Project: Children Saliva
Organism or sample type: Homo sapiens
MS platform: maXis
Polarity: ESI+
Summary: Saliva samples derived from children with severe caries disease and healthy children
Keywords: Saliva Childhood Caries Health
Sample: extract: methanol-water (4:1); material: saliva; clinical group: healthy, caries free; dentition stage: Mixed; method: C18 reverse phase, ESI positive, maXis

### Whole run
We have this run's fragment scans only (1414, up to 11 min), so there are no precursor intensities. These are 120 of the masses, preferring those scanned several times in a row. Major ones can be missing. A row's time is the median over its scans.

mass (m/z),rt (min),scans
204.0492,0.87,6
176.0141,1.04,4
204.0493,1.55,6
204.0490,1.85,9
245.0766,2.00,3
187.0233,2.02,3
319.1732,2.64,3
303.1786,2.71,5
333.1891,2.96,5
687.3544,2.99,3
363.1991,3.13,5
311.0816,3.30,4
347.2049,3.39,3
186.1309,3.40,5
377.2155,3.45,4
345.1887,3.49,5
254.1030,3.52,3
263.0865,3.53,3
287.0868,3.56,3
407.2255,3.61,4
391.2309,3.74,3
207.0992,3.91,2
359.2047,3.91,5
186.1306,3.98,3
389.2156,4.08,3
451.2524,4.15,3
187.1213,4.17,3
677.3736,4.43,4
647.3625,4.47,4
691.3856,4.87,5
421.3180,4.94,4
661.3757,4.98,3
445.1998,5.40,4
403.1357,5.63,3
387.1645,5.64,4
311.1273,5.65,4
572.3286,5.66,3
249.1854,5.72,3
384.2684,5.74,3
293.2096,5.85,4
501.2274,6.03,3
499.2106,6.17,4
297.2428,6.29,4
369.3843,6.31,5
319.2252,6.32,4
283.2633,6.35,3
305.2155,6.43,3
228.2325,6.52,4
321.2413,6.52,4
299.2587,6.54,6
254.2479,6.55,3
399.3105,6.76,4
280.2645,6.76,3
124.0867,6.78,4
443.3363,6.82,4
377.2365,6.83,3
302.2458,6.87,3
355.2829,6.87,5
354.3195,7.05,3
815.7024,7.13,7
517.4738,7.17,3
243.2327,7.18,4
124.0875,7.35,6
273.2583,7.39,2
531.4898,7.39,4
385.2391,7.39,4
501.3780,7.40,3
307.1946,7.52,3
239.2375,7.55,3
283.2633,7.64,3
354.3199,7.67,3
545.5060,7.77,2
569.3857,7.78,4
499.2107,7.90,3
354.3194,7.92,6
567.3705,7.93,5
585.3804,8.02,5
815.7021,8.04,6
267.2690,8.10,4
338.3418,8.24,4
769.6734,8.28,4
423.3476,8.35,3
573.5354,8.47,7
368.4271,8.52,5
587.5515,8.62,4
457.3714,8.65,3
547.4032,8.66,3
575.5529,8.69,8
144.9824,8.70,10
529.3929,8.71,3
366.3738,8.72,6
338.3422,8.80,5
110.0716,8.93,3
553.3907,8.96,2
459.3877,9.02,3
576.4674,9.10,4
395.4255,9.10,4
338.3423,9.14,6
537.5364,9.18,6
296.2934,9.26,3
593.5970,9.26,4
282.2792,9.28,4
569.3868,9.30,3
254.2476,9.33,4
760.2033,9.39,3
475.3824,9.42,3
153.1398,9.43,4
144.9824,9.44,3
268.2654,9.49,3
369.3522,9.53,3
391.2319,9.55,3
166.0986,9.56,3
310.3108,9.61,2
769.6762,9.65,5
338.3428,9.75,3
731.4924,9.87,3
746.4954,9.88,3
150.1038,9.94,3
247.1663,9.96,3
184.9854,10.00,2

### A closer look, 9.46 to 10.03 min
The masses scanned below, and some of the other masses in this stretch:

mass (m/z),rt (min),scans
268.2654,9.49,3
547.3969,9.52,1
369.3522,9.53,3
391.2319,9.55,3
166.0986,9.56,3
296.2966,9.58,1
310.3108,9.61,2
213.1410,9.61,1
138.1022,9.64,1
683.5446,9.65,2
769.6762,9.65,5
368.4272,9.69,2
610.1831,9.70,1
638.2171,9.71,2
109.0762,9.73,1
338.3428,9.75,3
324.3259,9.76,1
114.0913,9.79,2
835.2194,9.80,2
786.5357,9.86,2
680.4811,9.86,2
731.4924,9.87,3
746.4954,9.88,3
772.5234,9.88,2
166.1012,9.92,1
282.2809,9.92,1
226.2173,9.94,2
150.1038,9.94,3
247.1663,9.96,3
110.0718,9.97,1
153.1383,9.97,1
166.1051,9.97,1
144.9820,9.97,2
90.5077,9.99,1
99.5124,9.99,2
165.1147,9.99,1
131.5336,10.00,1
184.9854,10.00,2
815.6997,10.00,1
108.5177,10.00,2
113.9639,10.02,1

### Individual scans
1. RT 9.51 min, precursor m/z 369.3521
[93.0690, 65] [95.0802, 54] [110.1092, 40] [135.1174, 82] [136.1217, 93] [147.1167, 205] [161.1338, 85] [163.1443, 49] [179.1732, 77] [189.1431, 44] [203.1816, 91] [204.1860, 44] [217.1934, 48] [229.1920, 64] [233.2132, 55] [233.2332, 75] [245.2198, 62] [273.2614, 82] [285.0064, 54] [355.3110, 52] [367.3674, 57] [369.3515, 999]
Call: Ion formula probably C27H45+.

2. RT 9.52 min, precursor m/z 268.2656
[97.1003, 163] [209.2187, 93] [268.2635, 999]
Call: Ion formula probably C17H34NO+. This scan alone may not settle the call. (p = 0.68).
Peaks: 97.1003 = C7H13+; 268.2635 = precursor

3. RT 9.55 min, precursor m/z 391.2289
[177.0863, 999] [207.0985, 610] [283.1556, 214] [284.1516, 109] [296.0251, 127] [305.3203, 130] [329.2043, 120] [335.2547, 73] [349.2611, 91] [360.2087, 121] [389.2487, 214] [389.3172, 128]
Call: Likely Hexa(methoxymethyl)melamine, COCN(COC)c1nc(N(COC)COC)nc(N(COC)COC)n1 (C15H30N6O6, [M+H]+). This scan alone may not settle the call. (p = 0.77).
Structure candidates for C15H30N6O6 [M+H]+, most likely first: 0.77 Hexa(methoxymethyl)melamine, COCN(COC)c1nc(N(COC)COC)nc(N(COC)COC)n1; 0.23 none of these
Peaks: 177.0863 = C6H13N2O4+; 329.2043 = C14H27N5O4+•; 360.2087 = C14H28N6O5+•

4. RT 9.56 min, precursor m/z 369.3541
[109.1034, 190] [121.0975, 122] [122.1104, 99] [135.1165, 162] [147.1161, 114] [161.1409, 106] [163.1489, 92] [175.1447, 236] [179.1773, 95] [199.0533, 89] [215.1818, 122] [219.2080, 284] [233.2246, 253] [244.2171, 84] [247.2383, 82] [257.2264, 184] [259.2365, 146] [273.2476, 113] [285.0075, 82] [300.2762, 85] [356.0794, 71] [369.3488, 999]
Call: The ion is C27H45+. This scan alone may not settle the call.

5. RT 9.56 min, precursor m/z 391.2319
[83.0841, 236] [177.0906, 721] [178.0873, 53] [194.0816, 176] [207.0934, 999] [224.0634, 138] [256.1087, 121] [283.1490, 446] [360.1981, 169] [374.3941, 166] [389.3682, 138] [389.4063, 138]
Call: The ion is C15H31N6O6+. This scan alone may not settle the call.

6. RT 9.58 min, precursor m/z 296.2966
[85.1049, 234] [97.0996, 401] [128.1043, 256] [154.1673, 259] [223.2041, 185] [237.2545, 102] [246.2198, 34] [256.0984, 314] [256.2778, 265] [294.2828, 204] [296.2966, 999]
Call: Ion formula probably C19H38NO+. This scan alone may not settle the call.

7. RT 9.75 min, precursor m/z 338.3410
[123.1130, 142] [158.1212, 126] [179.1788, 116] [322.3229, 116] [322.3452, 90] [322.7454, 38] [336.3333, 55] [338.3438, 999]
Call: The ion is C22H44NO+. This scan alone may not settle the call.

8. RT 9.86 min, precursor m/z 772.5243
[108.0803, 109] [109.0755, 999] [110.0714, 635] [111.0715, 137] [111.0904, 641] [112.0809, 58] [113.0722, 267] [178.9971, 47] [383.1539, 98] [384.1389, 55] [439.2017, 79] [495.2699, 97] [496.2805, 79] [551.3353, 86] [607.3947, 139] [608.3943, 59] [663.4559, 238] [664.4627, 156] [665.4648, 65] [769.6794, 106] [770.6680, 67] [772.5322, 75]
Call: By mass alone: 109.0755 C6H9N2+, 108.0803 C7H10N+.

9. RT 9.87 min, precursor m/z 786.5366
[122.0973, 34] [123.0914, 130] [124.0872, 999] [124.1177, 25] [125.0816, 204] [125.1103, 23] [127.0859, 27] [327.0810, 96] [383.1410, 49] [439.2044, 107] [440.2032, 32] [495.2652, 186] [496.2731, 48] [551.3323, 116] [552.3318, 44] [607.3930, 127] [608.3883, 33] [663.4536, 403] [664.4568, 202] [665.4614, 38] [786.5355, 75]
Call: By mass alone: 125.0816 C5H9N4+, 123.0914 C7H11N2+.

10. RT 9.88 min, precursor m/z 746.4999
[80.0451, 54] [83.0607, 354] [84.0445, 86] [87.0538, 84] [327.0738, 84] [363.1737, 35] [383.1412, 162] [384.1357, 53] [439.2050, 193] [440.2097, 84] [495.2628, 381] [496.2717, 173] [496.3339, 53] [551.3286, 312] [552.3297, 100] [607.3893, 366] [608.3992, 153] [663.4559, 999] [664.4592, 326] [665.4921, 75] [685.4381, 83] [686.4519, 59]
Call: By mass alone: 84.0445 C4H6NO+, 83.0607 C4H7N2+.

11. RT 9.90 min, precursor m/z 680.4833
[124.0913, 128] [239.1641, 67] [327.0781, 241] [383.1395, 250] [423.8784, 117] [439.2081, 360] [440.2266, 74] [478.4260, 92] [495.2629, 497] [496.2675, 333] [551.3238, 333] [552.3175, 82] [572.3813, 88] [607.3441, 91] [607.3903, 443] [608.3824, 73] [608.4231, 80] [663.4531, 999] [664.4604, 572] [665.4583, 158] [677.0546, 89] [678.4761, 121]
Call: [M+NH4]+ of C42H63O4P; best candidate, uncertain: Tris(2,4-di-tert-butylphenyl)phosphate, CC(C)(C)c1ccc(OP(=O)(Oc2ccc(C(C)(C)C)cc2C(C)(C)C)Oc2ccc(C(C)(C)C)cc2C(C)(C)C)c(C(C)(C)C)c1. This scan alone may not settle the call. (p = 0.59).
Structure candidates for C42H63O4P [M+NH4]+, most likely first: 0.59 Tris(2,4-di-tert-butylphenyl)phosphate, CC(C)(C)c1ccc(OP(=O)(Oc2ccc(C(C)(C)C)cc2C(C)(C)C)Oc2ccc(C(C)(C)C)cc2C(C)(C)C)c(C(C)(C)C)c1; 0.41 none of these
Peaks: 383.1395 = C22H24O4P+; 495.2629 = C30H40O4P+; 607.3903 = C38H56O4P+ (loss of C4H11N); 608.3824 = C37H55NO4P+ (loss of C5H12); 608.4231 = C38H59NO3P+ (loss of C4H8O); 663.4531 = C42H64O4P+ (loss of NH3); 664.4604 = C42H65O4P+•

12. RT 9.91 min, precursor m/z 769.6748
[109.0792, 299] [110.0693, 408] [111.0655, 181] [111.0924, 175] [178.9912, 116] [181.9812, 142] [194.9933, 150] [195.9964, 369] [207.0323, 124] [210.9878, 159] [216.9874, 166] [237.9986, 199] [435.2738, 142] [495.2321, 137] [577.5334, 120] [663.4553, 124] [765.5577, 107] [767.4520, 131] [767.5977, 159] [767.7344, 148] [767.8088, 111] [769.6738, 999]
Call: By mass alone: 111.0924 C6H11N2+, 111.0655 C4H7N4+.

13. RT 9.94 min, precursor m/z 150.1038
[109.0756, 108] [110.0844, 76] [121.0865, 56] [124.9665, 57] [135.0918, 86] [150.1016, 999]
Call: Ion formula probably C8H12N3+. This scan alone may not settle the call.

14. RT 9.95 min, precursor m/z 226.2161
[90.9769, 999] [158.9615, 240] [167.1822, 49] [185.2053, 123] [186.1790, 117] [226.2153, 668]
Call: Ion formula probably C14H28NO+. This scan alone may not settle the call. Much of the strong signal is not assigned to this ion.

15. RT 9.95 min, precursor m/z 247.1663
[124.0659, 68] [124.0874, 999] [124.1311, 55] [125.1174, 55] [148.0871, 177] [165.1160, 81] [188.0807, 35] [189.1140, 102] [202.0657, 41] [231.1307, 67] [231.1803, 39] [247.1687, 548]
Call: Possibly a dimer of the ion at 124.0874. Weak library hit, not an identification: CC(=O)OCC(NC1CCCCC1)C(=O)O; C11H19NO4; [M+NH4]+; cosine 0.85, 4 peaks.

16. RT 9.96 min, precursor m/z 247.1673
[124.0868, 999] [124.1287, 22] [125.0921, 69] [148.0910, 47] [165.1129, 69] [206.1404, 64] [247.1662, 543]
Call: Ion formula probably C12H19N6+. This scan alone may not settle the call. (p = 0.72).
Peaks: 124.0868 = C6H10N3+; 165.1129 = C8H13N4+ (loss of C4H6N2); 206.1404 = C10H16N5+ (loss of C2H3N); 247.1662 = precursor

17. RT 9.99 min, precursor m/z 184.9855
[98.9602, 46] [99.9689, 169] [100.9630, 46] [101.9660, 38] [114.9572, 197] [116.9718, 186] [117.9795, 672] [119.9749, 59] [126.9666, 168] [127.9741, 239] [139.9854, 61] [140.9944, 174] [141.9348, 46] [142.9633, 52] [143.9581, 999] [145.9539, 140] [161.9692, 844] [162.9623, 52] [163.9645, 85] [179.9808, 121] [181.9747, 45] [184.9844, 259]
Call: Likely inorganic or metal-containing ion. (p = 0.80)

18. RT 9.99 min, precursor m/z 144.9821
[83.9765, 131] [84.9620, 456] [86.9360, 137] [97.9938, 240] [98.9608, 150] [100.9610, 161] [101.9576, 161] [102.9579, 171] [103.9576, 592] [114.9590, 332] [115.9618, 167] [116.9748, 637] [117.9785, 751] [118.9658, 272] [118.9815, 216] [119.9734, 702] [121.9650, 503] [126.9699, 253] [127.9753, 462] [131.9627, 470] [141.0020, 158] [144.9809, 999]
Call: Ion formula probably C2H7ClO3P+. This scan alone may not settle the call. Much of the strong signal is not assigned to this ion.

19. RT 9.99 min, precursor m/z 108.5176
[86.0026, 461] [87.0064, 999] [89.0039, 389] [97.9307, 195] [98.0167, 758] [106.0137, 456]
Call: Likely inorganic or metal-containing ion. This scan alone may not settle the call. (p = 0.76)

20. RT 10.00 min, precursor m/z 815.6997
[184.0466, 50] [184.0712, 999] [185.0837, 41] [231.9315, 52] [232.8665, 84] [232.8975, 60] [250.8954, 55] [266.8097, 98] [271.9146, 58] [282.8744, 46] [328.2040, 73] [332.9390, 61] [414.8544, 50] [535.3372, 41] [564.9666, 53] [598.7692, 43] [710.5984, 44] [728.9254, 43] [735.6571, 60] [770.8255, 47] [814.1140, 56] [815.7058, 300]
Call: The ion is C47H96N2O6P+.

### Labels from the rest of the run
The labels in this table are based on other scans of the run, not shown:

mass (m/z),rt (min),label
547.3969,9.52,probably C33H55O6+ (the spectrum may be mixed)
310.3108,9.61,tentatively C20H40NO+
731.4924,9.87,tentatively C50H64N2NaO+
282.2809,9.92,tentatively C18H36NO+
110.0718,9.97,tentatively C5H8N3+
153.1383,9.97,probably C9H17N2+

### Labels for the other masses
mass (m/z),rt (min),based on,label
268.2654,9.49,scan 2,tentatively C17H34NO+
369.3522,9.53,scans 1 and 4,tentatively C27H45+
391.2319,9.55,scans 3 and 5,"likely Hexa(methoxymethyl)melamine, C15H30N6O6 [M+H]+, usually a lab contaminant"
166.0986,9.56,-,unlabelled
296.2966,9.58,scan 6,tentatively C19H38NO+
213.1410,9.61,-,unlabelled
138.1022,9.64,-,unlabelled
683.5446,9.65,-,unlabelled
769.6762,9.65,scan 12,unlabelled
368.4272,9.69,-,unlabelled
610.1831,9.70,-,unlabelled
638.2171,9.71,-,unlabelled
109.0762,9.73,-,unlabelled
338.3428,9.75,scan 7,probably C22H44NO+
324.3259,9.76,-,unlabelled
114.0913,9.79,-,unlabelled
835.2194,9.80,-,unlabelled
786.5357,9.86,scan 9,unlabelled
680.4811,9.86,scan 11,"tentatively Tris(2,4-di-tert-butylphenyl)phosphate, C42H63O4P [M+NH4]+, usually a lab contaminant"
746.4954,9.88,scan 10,unlabelled
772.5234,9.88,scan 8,unlabelled
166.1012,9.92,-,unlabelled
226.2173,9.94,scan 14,tentatively C14H28NO+ (the spectrum may be mixed)
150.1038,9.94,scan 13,tentatively C8H12N3+
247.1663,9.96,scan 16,tentatively C12H19N6+
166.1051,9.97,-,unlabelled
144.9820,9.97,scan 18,tentatively C2H7ClO3P+ (the spectrum may be mixed)
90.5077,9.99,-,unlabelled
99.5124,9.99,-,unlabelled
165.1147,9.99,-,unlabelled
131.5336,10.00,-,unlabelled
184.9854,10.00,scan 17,probably an inorganic or metal-containing ion
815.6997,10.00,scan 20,probably C47H96N2O6P+
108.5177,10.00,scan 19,probably an inorganic or metal-containing ion
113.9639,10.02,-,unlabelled